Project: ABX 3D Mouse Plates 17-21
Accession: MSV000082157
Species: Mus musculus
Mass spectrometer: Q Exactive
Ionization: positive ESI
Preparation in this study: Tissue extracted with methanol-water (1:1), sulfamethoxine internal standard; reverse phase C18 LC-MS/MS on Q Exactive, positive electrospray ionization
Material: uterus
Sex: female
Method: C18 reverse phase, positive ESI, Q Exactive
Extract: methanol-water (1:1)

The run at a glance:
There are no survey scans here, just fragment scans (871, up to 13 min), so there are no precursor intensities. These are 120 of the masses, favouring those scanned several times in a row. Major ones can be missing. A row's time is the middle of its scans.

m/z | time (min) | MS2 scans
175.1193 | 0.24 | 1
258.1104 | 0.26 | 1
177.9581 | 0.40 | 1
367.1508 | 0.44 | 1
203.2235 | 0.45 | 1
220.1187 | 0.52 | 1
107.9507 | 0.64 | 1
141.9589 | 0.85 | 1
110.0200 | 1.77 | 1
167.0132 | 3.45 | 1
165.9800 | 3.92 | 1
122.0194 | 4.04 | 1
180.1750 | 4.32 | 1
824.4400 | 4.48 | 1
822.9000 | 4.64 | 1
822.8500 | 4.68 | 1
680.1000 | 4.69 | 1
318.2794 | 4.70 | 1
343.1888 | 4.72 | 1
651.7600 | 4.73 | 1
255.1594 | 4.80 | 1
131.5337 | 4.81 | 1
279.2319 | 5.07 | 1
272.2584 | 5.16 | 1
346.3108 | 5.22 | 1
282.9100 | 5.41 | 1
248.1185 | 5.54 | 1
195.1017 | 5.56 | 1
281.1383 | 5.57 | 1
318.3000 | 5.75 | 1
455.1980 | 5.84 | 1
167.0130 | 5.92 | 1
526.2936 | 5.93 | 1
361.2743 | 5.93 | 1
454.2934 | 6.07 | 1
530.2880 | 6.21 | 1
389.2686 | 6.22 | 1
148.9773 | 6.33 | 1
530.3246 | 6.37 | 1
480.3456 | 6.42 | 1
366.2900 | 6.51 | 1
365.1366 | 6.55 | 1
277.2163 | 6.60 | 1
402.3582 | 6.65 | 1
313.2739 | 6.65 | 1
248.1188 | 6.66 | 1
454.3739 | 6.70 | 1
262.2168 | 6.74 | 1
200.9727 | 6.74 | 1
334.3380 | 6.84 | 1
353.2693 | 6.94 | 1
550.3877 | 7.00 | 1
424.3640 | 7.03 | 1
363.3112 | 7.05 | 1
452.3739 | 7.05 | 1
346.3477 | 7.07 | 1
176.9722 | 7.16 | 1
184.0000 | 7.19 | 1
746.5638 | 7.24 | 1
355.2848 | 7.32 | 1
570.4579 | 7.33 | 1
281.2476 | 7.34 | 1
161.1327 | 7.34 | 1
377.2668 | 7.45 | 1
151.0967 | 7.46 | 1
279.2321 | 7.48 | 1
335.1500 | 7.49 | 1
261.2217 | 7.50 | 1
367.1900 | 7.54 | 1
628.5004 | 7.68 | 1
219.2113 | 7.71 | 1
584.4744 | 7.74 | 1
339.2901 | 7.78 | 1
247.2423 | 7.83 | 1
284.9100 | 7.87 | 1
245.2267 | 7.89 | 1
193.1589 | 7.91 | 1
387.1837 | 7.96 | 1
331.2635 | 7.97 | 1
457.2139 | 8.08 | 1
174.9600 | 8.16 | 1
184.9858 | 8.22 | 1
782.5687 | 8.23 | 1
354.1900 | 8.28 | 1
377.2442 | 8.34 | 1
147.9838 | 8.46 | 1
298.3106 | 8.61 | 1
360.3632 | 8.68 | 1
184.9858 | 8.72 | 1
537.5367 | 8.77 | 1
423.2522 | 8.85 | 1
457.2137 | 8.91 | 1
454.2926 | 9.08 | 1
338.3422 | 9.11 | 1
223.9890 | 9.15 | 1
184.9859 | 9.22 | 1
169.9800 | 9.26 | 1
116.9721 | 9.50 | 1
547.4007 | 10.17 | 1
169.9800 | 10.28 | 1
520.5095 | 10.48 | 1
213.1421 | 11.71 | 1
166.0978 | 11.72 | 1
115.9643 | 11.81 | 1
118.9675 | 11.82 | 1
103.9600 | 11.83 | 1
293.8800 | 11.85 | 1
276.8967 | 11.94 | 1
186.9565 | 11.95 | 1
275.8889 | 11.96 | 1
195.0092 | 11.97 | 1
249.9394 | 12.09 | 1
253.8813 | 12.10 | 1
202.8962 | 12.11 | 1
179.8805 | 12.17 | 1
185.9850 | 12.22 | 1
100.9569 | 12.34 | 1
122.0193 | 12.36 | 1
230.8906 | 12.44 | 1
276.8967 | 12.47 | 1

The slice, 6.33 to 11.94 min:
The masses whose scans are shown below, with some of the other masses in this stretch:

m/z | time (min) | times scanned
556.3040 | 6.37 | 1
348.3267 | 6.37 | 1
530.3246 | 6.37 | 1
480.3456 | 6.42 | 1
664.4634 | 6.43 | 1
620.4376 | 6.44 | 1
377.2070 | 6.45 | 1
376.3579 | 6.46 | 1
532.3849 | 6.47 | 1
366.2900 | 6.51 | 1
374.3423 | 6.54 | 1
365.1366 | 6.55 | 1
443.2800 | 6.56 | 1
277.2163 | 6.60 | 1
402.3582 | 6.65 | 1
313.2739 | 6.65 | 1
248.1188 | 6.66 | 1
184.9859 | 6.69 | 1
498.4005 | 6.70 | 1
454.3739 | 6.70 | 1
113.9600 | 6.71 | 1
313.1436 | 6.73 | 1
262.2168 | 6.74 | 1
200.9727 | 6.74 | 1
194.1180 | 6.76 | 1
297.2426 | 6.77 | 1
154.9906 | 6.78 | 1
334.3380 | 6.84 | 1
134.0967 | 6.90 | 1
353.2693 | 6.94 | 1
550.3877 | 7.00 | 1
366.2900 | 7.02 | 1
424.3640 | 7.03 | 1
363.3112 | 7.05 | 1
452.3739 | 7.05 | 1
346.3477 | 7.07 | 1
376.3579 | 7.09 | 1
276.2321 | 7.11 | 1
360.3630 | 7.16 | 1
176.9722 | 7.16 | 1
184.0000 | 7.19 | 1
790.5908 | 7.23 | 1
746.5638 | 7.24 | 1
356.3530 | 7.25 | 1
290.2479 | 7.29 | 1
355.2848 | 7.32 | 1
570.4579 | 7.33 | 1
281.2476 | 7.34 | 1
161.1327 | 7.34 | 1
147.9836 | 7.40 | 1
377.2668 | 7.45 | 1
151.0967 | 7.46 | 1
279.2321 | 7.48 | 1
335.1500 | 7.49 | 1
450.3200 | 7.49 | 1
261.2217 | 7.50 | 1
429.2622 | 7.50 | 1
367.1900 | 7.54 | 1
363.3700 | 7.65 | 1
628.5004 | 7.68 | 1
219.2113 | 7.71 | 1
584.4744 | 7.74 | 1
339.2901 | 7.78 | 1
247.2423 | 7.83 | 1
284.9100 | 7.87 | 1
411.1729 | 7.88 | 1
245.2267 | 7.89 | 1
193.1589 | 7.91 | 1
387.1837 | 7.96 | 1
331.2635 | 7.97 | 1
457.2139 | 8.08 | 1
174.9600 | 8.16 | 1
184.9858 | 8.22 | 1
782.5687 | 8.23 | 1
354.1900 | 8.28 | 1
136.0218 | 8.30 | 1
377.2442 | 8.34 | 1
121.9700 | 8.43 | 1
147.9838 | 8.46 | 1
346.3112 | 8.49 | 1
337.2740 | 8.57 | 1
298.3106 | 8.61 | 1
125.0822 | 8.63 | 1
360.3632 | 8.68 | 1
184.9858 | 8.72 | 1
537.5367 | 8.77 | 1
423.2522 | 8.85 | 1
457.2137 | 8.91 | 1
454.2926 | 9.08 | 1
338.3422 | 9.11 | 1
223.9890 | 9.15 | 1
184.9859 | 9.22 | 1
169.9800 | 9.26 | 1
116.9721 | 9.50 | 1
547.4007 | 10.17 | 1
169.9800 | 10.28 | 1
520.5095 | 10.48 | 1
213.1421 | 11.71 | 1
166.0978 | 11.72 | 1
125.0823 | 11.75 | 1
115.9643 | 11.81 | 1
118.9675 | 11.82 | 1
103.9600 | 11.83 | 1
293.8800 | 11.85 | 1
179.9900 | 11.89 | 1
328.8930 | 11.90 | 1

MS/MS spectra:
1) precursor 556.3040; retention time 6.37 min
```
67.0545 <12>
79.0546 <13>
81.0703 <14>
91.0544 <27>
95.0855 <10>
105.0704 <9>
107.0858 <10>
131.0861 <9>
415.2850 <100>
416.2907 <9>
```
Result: Composition C28H47NO8P+; not identified further. (p = 0.91). Likely class: Glycerophospholipids.
Peaks:
- 415.2850 C26H39O4+
- 131.0861 C10H11+
- 107.0858 C8H11+
- 105.0704 C8H9+
- 95.0855 C7H11+
- 91.0544 C7H7+
- 81.0703 C6H9+
- 79.0546 C6H7+
- 67.0545 C5H7+

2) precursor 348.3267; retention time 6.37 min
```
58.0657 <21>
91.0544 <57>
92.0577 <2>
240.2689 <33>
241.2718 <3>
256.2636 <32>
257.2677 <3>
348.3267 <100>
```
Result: Composition C23H42NO+; not identified further. (p = 1.00). Likely class: Benzene and substituted derivatives.
Peaks:
- 348.3267 precursor
- 256.2636 C16H34NO+ loss of C7H8
- 240.2689 C16H34N+
- 91.0544 C7H7+
- 58.0657 C3H8N+

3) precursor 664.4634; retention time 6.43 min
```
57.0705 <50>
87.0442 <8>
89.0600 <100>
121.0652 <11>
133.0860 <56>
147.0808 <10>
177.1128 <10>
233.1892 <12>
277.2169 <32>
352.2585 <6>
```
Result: Likely formula C34H62O11 ([M+NH4]+, ion C34H66NO11+). (p = 0.96).
Peaks:
- 277.2169 C18H29O2+
- 177.1128 C8H17O4+
- 147.0808 C10H11O+
- 133.0860 C6H13O3+
- 121.0652 C8H9O+
- 89.0600 C4H9O2+
- 87.0442 C4H7O2+
- 57.0705 C4H9+
Structure candidates for C34H62O11 [M+NH4]+, most likely first:
- Oxtoxynol-10, CC(C)(C)CC(C)(C)c1ccc(OCCOCCOCCOCCOCCOCCOCCOCCOCCOCCO)cc1 48%
- CCCCCCCCc1ccc(OCCOCCOCCOCCOCCOCCOCCOCCOCCOCCO)cc1 10%
- something else 42%

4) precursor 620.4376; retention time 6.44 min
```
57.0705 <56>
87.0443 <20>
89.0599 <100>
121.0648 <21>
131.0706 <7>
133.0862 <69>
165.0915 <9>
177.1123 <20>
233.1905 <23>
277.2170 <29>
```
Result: Level 3: related to the [M+NH4]+ ion of Nonoxynol-9, CCCCCCCCCc1ccc(OCCOCCOCCOCCOCCOCCOCCOCCOCCO)cc1, with -CH2 (-14.0157 Da). Ion C32H62NO10+, neutral C32H58O10. Likely change: one CH2 fewer (demethylated form or lower homolog). The formula is firmer than the structure.
Peaks:
- 277.2170 C18H29O2+
- 233.1905 C16H25O+
- 177.1123 C8H17O4+
- 165.0915 C10H13O2+
- 133.0862 C6H13O3+
- 131.0706 C6H11O3+
- 121.0648 C8H9O+
- 89.0599 C4H9O2+
- 87.0443 C4H7O2+
- 57.0705 C4H9+

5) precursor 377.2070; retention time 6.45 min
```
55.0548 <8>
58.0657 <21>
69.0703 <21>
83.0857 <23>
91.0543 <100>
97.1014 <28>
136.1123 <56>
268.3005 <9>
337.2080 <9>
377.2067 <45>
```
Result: Likely formula C16H35O6P ([M+Na]+, ion C16H35NaO6P+). Another ion of the same compound would help confirm this. (p = 0.84).
Peaks:
- 377.2067 precursor
- 97.1014 C7H13+
- 91.0543 C7H7+
- 83.0857 C6H11+
- 69.0703 C5H9+
- 55.0548 C4H7+

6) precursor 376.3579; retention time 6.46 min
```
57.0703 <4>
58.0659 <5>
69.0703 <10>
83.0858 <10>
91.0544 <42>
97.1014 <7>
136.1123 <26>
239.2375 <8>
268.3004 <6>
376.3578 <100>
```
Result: Likely formula C25H46NO ([M]+, ion C25H46NO+). (p = 0.73). Likely class: Benzene and substituted derivatives.
Peaks:
- 376.3578 precursor
- 268.3004 C18H38N+
- 239.2375 C16H31O+
- 136.1123 C9H14N+
- 97.1014 C7H13+
- 91.0544 C7H7+
- 83.0858 C6H11+
- 69.0703 C5H9+
- 58.0659 C3H8N+
- 57.0703 C4H9+
Structure candidates for C25H46NO [M]+, most likely first:
- CCCCCCCCCCCCCCCC(O)[N+](C)(C)Cc1ccccc1 (in silico) 9%
- CCCCCCCCCCCCC(O)CCC[N+](C)(C)Cc1ccccc1 (in silico) 5%
- benzyl-(2-hydroxyhexadecan-3-yl)-dimethylazanium, CCCCCCCCCCCCCC(C(C)O)[N+](C)(C)Cc1ccccc1 4%
- benzyl-(2-hydroxyhexadecyl)-dimethylazanium, CCCCCCCCCCCCCCC(O)C[N+](C)(C)Cc1ccccc1 3%
- something else 79%

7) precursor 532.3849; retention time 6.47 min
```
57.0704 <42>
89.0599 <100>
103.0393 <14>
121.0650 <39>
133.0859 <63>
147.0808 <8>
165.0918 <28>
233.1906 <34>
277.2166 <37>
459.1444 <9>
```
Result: Likely CC(C)(C)CC(C)(C)c1ccc(OCCOCCOCCOCCOCCOCCOCCO)cc1 (C28H50O8, [M+NH4]+). (p = 0.78). Likely class: Benzene and substituted derivatives.
Peaks:
- 277.2166 C18H29O2+ from *CCOCCOc1ccc(C(C)(C)CC(C)(C)C)cc1
- 233.1906 C16H25O+ from *CCOc1ccc(C(C)(C)CC(C)(C)C)cc1
- 165.0918 C10H13O2+
- 147.0808 C10H11O+
- 121.0650 C8H9O+
- 103.0393 C4H7O3+
- 57.0704 C4H9+ from *C(C)(C)C
Structure candidates for C28H50O8 [M+NH4]+, most likely first:
- CC(C)(C)CC(C)(C)c1ccc(OCCOCCOCCOCCOCCOCCOCCO)cc1 78%
- something else 22%

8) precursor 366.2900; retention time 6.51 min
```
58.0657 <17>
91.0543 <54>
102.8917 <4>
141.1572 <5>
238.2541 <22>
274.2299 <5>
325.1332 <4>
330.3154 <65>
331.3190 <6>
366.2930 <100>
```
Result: Ion formula probably C23H41ClN+. (p = 0.79).
Peaks:
- 366.2930 precursor
- 330.3154 C23H40N+ loss of HCl
- 274.2299 C16H33ClN+ loss of C7H8
- 238.2541 C16H32N+
- 91.0543 C7H7+
- 58.0657 C3H8N+

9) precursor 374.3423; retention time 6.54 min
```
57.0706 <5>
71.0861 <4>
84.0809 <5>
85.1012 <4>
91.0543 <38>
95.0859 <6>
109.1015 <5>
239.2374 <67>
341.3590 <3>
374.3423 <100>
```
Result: Likely formula C25H44NO ([M]+, ion C25H44NO+). (p = 0.87). Likely class: Benzene and substituted derivatives.
Peaks:
- 374.3423 precursor
- 239.2374 C16H31O+
- 109.1015 C8H13+
- 95.0859 C7H11+
- 91.0543 C7H7+
- 85.1012 C6H13+
- 84.0809 C5H10N+
- 71.0861 C5H11+
- 57.0706 C4H9+
Structure candidates for C25H44NO [M]+, most likely first:
- CCCCCCCCCCCC(=O)CCCC[N+](C)(C)Cc1ccccc1 (in silico) 15%
- CCCCCCCCCCCCC(=O)CCC[N+](C)(C)Cc1ccccc1 (in silico) 6%
- something else 79%

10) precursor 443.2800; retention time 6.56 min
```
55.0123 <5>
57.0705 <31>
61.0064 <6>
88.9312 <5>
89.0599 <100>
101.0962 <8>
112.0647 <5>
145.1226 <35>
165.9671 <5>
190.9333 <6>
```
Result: Likely formula C20H43O8P ([M+H]+, ion C20H44O8P+). (p = 0.92). Likely class: Organic phosphoric acids and derivatives.
Peaks:
- 145.1226 C8H17O2+
- 101.0962 C6H13O+
- 89.0599 C4H9O2+
- 57.0705 C4H9+
Structure candidates for C20H43O8P [M+H]+, most likely first:
- CCCCOCCOCCOP(=O)(OCCOCCCC)OCCOCCCC (in silico) 9%
- CCCCOCCOCCOP(=O)(OCCCC)OCCOCCOCCCC (in silico) 8%
- something else 83%

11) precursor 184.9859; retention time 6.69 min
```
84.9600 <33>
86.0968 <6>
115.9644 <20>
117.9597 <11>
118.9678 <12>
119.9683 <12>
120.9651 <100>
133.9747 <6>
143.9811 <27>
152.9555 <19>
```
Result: Likely inorganic or metal-containing ion. (p = 0.80)

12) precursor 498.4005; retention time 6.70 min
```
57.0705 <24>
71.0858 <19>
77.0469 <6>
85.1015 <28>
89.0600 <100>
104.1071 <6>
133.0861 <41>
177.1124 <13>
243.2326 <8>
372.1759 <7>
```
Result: [M+NH4]+ of C25H52O8; a weak lead is CCCCCCCCCCCOCCOCCOCCOCCOCCOCCOCCO or something close to it. (p = 0.69). Likely class: Organooxygen compounds.
Peaks:
- 243.2326 C15H31O2+
- 177.1124 C8H17O4+
- 133.0861 C6H13O3+
- 89.0600 C4H9O2+
- 85.1015 C6H13+
- 71.0858 C5H11+
- 57.0705 C4H9+

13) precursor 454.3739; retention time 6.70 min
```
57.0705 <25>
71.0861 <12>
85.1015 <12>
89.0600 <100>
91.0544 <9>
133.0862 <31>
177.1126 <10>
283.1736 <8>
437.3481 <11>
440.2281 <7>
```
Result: [M+NH4]+ of C23H48O7; a weak lead is CCCCCCCCCCCOCCOCCOCCOCCOCCOCCO or something close to it. (p = 0.65). Likely class: Organooxygen compounds.
Peaks:
- 437.3481 C23H49O7+ loss of NH3
- 177.1126 C8H17O4+
- 133.0862 C6H13O3+
- 91.0544 C7H7+
- 89.0600 C4H9O2+
- 85.1015 C6H13+
- 71.0861 C5H11+
- 57.0705 C4H9+

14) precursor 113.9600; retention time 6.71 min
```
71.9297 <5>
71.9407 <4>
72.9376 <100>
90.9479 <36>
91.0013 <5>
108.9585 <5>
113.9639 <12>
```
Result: Likely inorganic or metal-containing ion. (p = 0.80)

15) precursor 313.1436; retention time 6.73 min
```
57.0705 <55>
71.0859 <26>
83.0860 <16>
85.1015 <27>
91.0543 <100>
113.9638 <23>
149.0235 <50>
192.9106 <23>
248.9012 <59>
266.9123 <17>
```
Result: [M+H]+ of C19H20O4; probably Benzyl butyl phthalate, CCCCOC(=O)c1ccccc1C(=O)OCc1ccccc1 or a near isomer. (p = 0.90). Likely class: Benzene and substituted derivatives.
Peaks:
- 149.0235 C8H5O3+
- 91.0543 C7H7+
- 85.1015 C6H13+
- 83.0860 C6H11+
- 71.0859 C5H11+
- 57.0705 C4H9+
Structure candidates for C19H20O4 [M+H]+, most likely first:
- Benzyl butyl phthalate, CCCCOC(=O)c1ccccc1C(=O)OCc1ccccc1 34%
- something else 66%

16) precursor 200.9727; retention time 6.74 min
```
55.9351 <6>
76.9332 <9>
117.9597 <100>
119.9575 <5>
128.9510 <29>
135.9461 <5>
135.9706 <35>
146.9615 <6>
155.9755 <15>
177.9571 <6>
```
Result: Likely inorganic or metal-containing ion. (p = 0.80)

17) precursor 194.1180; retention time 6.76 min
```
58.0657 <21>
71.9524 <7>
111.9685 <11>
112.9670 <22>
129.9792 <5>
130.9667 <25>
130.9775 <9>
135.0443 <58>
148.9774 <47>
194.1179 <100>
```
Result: Ion formula probably C11H16NO2+.

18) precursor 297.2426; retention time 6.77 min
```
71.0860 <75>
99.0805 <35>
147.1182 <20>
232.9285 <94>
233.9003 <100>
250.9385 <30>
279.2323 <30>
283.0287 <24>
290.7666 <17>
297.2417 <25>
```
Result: Ion formula probably C18H33O3+. Much of the strong signal is not assigned to this ion.

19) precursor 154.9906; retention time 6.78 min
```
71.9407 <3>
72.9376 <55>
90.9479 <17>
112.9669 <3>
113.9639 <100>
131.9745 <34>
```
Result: Likely inorganic or metal-containing ion. (p = 0.80)

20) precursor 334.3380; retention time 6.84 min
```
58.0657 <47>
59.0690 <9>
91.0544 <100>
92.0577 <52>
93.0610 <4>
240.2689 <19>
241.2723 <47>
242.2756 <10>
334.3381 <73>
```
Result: Small ions: 91.0544 C7H7+, 58.0657 C3H8N+. No formula scored well. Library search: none.

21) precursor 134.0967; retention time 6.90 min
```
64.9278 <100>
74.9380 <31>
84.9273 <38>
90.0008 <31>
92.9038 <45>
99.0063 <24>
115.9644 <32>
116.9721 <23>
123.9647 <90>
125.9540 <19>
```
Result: Ion formula probably C9H12N+. The call may need more than this one scan. Much of the strong signal is not assigned to this ion.

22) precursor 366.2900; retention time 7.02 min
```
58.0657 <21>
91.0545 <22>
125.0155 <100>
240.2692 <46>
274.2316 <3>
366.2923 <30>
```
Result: Small ions: 91.0545 C7H7+, 58.0657 C3H8N+. No formula scored well. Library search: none.

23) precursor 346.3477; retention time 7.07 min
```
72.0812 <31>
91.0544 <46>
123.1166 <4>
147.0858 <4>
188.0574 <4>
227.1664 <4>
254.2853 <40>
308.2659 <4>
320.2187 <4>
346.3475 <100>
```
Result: Likely formula C24H44N ([M]+, ion C24H44N+). (p = 0.81). Likely class: Benzene and substituted derivatives.
Peaks:
- 346.3475 precursor
- 254.2853 C17H36N+ loss of C7H8
- 123.1166 C9H15+
- 91.0544 C7H7+
- 72.0812 C4H10N+
Structure candidates for C24H44N [M]+, most likely first:
- benzyl-ethyl-methyl-tetradecylazanium, CCCCCCCCCCCCCC[N+](C)(CC)Cc1ccccc1 48%
- benzyl-dimethyl-pentadecylazanium, CCCCCCCCCCCCCCC[N+](C)(C)Cc1ccccc1 8%
- something else 44%

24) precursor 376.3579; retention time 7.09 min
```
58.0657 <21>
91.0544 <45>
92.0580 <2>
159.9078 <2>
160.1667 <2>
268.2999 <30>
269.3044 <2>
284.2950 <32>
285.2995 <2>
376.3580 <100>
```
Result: Likely formula C25H46NO ([M]+, ion C25H46NO+). (p = 0.93). Likely class: Benzene and substituted derivatives.
Peaks:
- 376.3580 precursor
- 284.2950 C18H38NO+ loss of C7H8
- 268.2999 C18H38N+
- 91.0544 C7H7+
- 58.0657 C3H8N+
Structure candidates for C25H46NO [M]+, most likely first:
- benzyl-(2-hydroxyhexadecyl)-dimethylazanium, CCCCCCCCCCCCCCC(O)C[N+](C)(C)Cc1ccccc1 46%
- something else 54%

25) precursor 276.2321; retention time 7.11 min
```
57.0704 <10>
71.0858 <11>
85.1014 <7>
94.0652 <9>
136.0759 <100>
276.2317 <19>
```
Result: Likely formula C18H29NO ([M+H]+, ion C18H30NO+). (p = 0.75).
Peaks:
- 276.2317 precursor
- 136.0759 C8H10NO+
- 94.0652 C6H8N+
- 85.1014 C6H13+
- 71.0858 C5H11+
- 57.0704 C4H9+

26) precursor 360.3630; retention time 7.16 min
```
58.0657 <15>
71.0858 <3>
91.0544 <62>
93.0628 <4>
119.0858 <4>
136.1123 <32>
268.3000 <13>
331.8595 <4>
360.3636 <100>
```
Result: Composition C25H46N+; not identified further. (p = 1.00).
Peaks:
- 360.3636 precursor
- 268.3000 C18H38N+ loss of C7H8
- 136.1123 C9H14N+
- 119.0858 C9H11+
- 91.0544 C7H7+
- 71.0858 C5H11+
- 58.0657 C3H8N+

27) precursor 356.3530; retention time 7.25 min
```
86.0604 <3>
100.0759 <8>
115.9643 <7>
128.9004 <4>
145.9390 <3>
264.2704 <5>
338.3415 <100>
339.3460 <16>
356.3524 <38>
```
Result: Likely formula C22H45NO2 ([M+H]+, ion C22H46NO2+). (p = 0.96).
Peaks:
- 356.3524 precursor
- 338.3415 C22H44NO+ loss of H2O
- 100.0759 C5H10NO+

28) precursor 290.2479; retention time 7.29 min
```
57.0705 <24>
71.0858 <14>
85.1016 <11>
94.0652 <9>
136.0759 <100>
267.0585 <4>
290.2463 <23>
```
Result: Likely formula C19H31NO ([M+H]+, ion C19H32NO+). (p = 0.97).
Peaks:
- 290.2463 precursor
- 136.0759 C8H10NO+
- 94.0652 C6H8N+
- 85.1016 C6H13+
- 71.0858 C5H11+
- 57.0705 C4H9+

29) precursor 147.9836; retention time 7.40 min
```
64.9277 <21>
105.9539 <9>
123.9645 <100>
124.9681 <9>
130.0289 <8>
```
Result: Likely inorganic or metal-containing ion. (p = 0.80)

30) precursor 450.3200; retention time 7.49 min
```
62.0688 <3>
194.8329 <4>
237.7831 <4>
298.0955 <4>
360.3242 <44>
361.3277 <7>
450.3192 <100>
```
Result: Lipid CAR 17:1;O (C24H45NO5, [M+Na]+); chains and positions are not fixed. Another ion of the same compound would help confirm this. (p = 0.90).
Peaks:
- 450.3192 precursor
- 360.3242 C22H43NNaO+ loss of C2H2O4

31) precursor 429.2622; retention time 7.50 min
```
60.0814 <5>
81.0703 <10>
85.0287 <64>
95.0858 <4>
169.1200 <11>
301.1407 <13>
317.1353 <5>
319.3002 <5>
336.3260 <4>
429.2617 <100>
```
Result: Small ions: 95.0858 C7H11+, 85.0287 C4H5O2+, 81.0703 C6H9+, 60.0814 C3H10N+. Formula candidates: C24H38NaO5+, score 0.25. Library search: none.

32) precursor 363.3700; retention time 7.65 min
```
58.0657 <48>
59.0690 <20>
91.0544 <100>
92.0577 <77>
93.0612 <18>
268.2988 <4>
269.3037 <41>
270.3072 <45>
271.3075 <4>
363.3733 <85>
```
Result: Small ions: 91.0544 C7H7+, 58.0657 C3H8N+. No formula scored well. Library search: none.

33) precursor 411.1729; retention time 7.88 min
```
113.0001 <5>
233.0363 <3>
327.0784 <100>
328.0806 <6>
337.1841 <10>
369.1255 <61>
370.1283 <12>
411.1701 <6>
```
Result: Likely formula C24H27O4P ([M+H]+, ion C24H28O4P+). (p = 0.98). Likely class: Organic phosphoric acids and derivatives.
Peaks:
- 411.1701 precursor
- 369.1255 C21H22O4P+ loss of C3H6
- 327.0784 C18H16O4P+ loss of C6H12
- 113.0001 CH6O4P+
Structure candidates for C24H27O4P [M+H]+, most likely first:
- Bis(2-isopropylphenyl) phenyl phosphate, CC(C)c1ccccc1OP(=O)(Oc1ccccc1)Oc1ccccc1C(C)C 18%
- something else 82%

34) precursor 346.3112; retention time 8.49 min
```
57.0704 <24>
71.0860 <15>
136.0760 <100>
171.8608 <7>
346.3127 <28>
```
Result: Likely formula C23H39NO ([M+H]+, ion C23H40NO+). (p = 0.74).
Peaks:
- 346.3127 precursor
- 136.0760 C8H10NO+
- 71.0860 C5H11+
- 57.0704 C4H9+
Structure candidates for C23H39NO [M+H]+, most likely first:
- 1-[4-(pentadecylamino)phenyl]ethanone, CCCCCCCCCCCCCCCNc1ccc(C(C)=O)cc1 33%
- N-(4-pentadecylphenyl)acetamide, CCCCCCCCCCCCCCCc1ccc(NC(C)=O)cc1 8%
- something else 59%

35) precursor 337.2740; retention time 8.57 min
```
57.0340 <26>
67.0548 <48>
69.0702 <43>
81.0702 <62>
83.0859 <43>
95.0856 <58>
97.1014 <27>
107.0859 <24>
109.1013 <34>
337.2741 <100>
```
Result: A weak lead: MG 18:2, C21H38O4, [M+H-H2O]+. (p = 0.69).
Peaks:
- 337.2741 precursor
- 109.1013 C8H13+
- 107.0859 C8H11+
- 97.1014 C7H13+
- 95.0856 C7H11+
- 83.0859 C6H11+
- 81.0702 C6H9+
- 69.0702 C5H9+
- 67.0548 C5H7+
- 57.0340 C3H5O+

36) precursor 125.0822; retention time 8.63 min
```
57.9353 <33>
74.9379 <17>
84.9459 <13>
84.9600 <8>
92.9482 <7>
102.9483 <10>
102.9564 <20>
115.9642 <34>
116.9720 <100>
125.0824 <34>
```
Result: Ion formula probably C5H9N4+. Much of the strong signal is not assigned to this ion.

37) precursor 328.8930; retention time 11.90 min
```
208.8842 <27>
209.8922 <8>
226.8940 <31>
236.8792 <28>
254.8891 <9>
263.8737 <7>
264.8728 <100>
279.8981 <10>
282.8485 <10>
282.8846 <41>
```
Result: Likely inorganic or metal-containing ion. (p = 0.80)

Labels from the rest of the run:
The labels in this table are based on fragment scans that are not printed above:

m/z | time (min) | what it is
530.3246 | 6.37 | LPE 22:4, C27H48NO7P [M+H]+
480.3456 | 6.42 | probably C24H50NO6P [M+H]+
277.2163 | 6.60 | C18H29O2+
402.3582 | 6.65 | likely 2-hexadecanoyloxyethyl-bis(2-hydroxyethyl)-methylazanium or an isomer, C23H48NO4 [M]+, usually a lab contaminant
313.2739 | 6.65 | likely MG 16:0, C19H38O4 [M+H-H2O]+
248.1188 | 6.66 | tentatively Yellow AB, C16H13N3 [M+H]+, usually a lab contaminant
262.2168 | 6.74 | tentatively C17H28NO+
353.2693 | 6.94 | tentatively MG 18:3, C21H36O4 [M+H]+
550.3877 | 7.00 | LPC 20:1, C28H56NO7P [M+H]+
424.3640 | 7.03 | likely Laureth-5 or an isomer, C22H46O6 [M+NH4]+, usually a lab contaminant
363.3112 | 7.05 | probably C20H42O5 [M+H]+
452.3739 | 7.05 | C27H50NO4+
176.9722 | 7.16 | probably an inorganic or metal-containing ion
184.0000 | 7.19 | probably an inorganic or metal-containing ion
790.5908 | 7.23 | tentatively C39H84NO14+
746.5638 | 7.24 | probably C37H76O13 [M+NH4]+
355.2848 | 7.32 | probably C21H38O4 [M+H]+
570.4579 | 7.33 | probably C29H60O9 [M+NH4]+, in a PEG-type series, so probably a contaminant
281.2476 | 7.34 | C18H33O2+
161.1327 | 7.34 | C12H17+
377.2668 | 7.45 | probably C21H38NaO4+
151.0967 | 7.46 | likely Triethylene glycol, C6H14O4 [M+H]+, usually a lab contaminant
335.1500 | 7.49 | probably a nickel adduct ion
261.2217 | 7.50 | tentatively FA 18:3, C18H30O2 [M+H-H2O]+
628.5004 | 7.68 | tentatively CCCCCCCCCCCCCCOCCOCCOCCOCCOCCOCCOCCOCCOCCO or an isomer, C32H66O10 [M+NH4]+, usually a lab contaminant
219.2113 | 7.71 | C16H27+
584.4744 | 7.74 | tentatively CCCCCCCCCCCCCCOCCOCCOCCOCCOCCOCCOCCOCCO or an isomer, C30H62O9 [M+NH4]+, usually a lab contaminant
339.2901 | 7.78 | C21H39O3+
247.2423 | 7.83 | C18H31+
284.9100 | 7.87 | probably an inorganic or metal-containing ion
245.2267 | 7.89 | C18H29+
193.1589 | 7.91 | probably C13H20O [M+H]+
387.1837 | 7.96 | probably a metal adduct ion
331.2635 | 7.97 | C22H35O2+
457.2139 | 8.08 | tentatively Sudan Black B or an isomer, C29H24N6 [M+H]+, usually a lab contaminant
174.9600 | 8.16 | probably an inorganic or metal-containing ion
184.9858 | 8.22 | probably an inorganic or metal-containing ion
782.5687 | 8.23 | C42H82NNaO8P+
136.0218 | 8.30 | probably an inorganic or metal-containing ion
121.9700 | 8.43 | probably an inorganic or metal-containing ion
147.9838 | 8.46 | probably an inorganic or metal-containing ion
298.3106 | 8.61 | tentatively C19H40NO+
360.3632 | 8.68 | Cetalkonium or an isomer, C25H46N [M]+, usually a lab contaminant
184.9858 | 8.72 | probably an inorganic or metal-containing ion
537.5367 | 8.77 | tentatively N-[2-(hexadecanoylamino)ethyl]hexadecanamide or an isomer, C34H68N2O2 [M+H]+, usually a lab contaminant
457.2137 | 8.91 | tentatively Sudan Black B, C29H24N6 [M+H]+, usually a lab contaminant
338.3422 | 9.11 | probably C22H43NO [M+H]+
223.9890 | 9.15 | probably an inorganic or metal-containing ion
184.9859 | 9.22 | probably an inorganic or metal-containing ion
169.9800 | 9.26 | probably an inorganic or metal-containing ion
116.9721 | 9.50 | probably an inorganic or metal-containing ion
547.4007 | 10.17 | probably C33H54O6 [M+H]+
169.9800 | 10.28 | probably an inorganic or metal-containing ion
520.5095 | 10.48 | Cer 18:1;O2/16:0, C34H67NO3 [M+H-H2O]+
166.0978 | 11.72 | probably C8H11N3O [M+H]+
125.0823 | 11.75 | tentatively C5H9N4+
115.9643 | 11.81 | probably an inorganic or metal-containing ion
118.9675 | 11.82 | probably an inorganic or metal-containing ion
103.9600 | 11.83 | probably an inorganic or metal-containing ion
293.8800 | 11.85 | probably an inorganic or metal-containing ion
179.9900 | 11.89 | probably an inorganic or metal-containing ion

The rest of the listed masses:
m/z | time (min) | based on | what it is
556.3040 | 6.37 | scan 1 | C28H47NO8P+
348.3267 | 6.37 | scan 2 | C23H42NO+
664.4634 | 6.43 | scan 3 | probably C34H62O11 [M+NH4]+
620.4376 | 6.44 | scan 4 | probably C32H58O10 [M+NH4]+
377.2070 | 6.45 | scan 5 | probably C16H35O6P [M+Na]+
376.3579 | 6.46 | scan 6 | probably C25H46NO [M]+
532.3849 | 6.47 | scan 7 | likely CC(C)(C)CC(C)(C)c1ccc(OCCOCCOCCOCCOCCOCCOCCO)cc1, C28H50O8 [M+NH4]+, usually a lab contaminant
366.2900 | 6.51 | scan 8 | tentatively C23H41ClN+
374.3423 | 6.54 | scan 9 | probably C25H44NO [M]+
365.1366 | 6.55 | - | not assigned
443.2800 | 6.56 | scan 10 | probably C20H43O8P [M+H]+
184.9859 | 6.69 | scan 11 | probably an inorganic or metal-containing ion
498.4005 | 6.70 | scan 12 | tentatively CCCCCCCCCCCOCCOCCOCCOCCOCCOCCOCCO or an isomer, C25H52O8 [M+NH4]+, usually a lab contaminant
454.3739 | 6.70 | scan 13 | tentatively CCCCCCCCCCCOCCOCCOCCOCCOCCOCCO or an isomer, C23H48O7 [M+NH4]+, usually a lab contaminant
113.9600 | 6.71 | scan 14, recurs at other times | probably an inorganic or metal-containing ion (perhaps background, or a peak's tail)
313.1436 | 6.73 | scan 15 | likely Benzyl butyl phthalate or an isomer, C19H20O4 [M+H]+, usually a lab contaminant
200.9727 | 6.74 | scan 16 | probably an inorganic or metal-containing ion
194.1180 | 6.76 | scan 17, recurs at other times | tentatively C11H16NO2+ (perhaps background, or a peak's tail)
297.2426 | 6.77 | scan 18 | tentatively C18H33O3+ (the spectrum may be mixed)
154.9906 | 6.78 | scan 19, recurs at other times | probably an inorganic or metal-containing ion (perhaps background, or a peak's tail)
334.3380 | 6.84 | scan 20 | not assigned
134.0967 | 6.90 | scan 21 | tentatively C9H12N+ (the spectrum may be mixed)
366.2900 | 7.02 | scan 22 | not assigned
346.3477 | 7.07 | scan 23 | probably C24H44N [M]+
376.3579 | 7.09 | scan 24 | probably C25H46NO [M]+
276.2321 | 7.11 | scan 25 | probably C18H29NO [M+H]+
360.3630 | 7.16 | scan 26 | C25H46N+
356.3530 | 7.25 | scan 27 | probably C22H45NO2 [M+H]+
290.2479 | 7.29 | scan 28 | probably C19H31NO [M+H]+
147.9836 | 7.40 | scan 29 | probably an inorganic or metal-containing ion
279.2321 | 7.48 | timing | probably [M+H]+ of the molecule that gives 261.2217 (tentatively FA 18:3)
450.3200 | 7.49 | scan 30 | likely CAR 17:1;O, C24H45NO5 [M+Na]+
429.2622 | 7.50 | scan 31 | not assigned
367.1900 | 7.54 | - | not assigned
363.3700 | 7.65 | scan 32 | not assigned
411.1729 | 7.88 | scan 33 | probably C24H27O4P [M+H]+
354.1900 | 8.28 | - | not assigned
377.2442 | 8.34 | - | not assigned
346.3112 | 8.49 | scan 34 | probably C23H39NO [M+H]+
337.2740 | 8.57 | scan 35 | tentatively MG 18:2, C21H38O4 [M+H-H2O]+
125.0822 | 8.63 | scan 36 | tentatively C5H9N4+ (the spectrum may be mixed)
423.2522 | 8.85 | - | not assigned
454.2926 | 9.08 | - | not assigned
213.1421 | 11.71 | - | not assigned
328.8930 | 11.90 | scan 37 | probably an inorganic or metal-containing ion

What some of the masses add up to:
- At 7.50 min, 2 masses probably come from one molecule, tentatively FA 18:3 (C18H30O2): 261.2217 [M+H-H2O]+ and 279.2321 [M+H]+.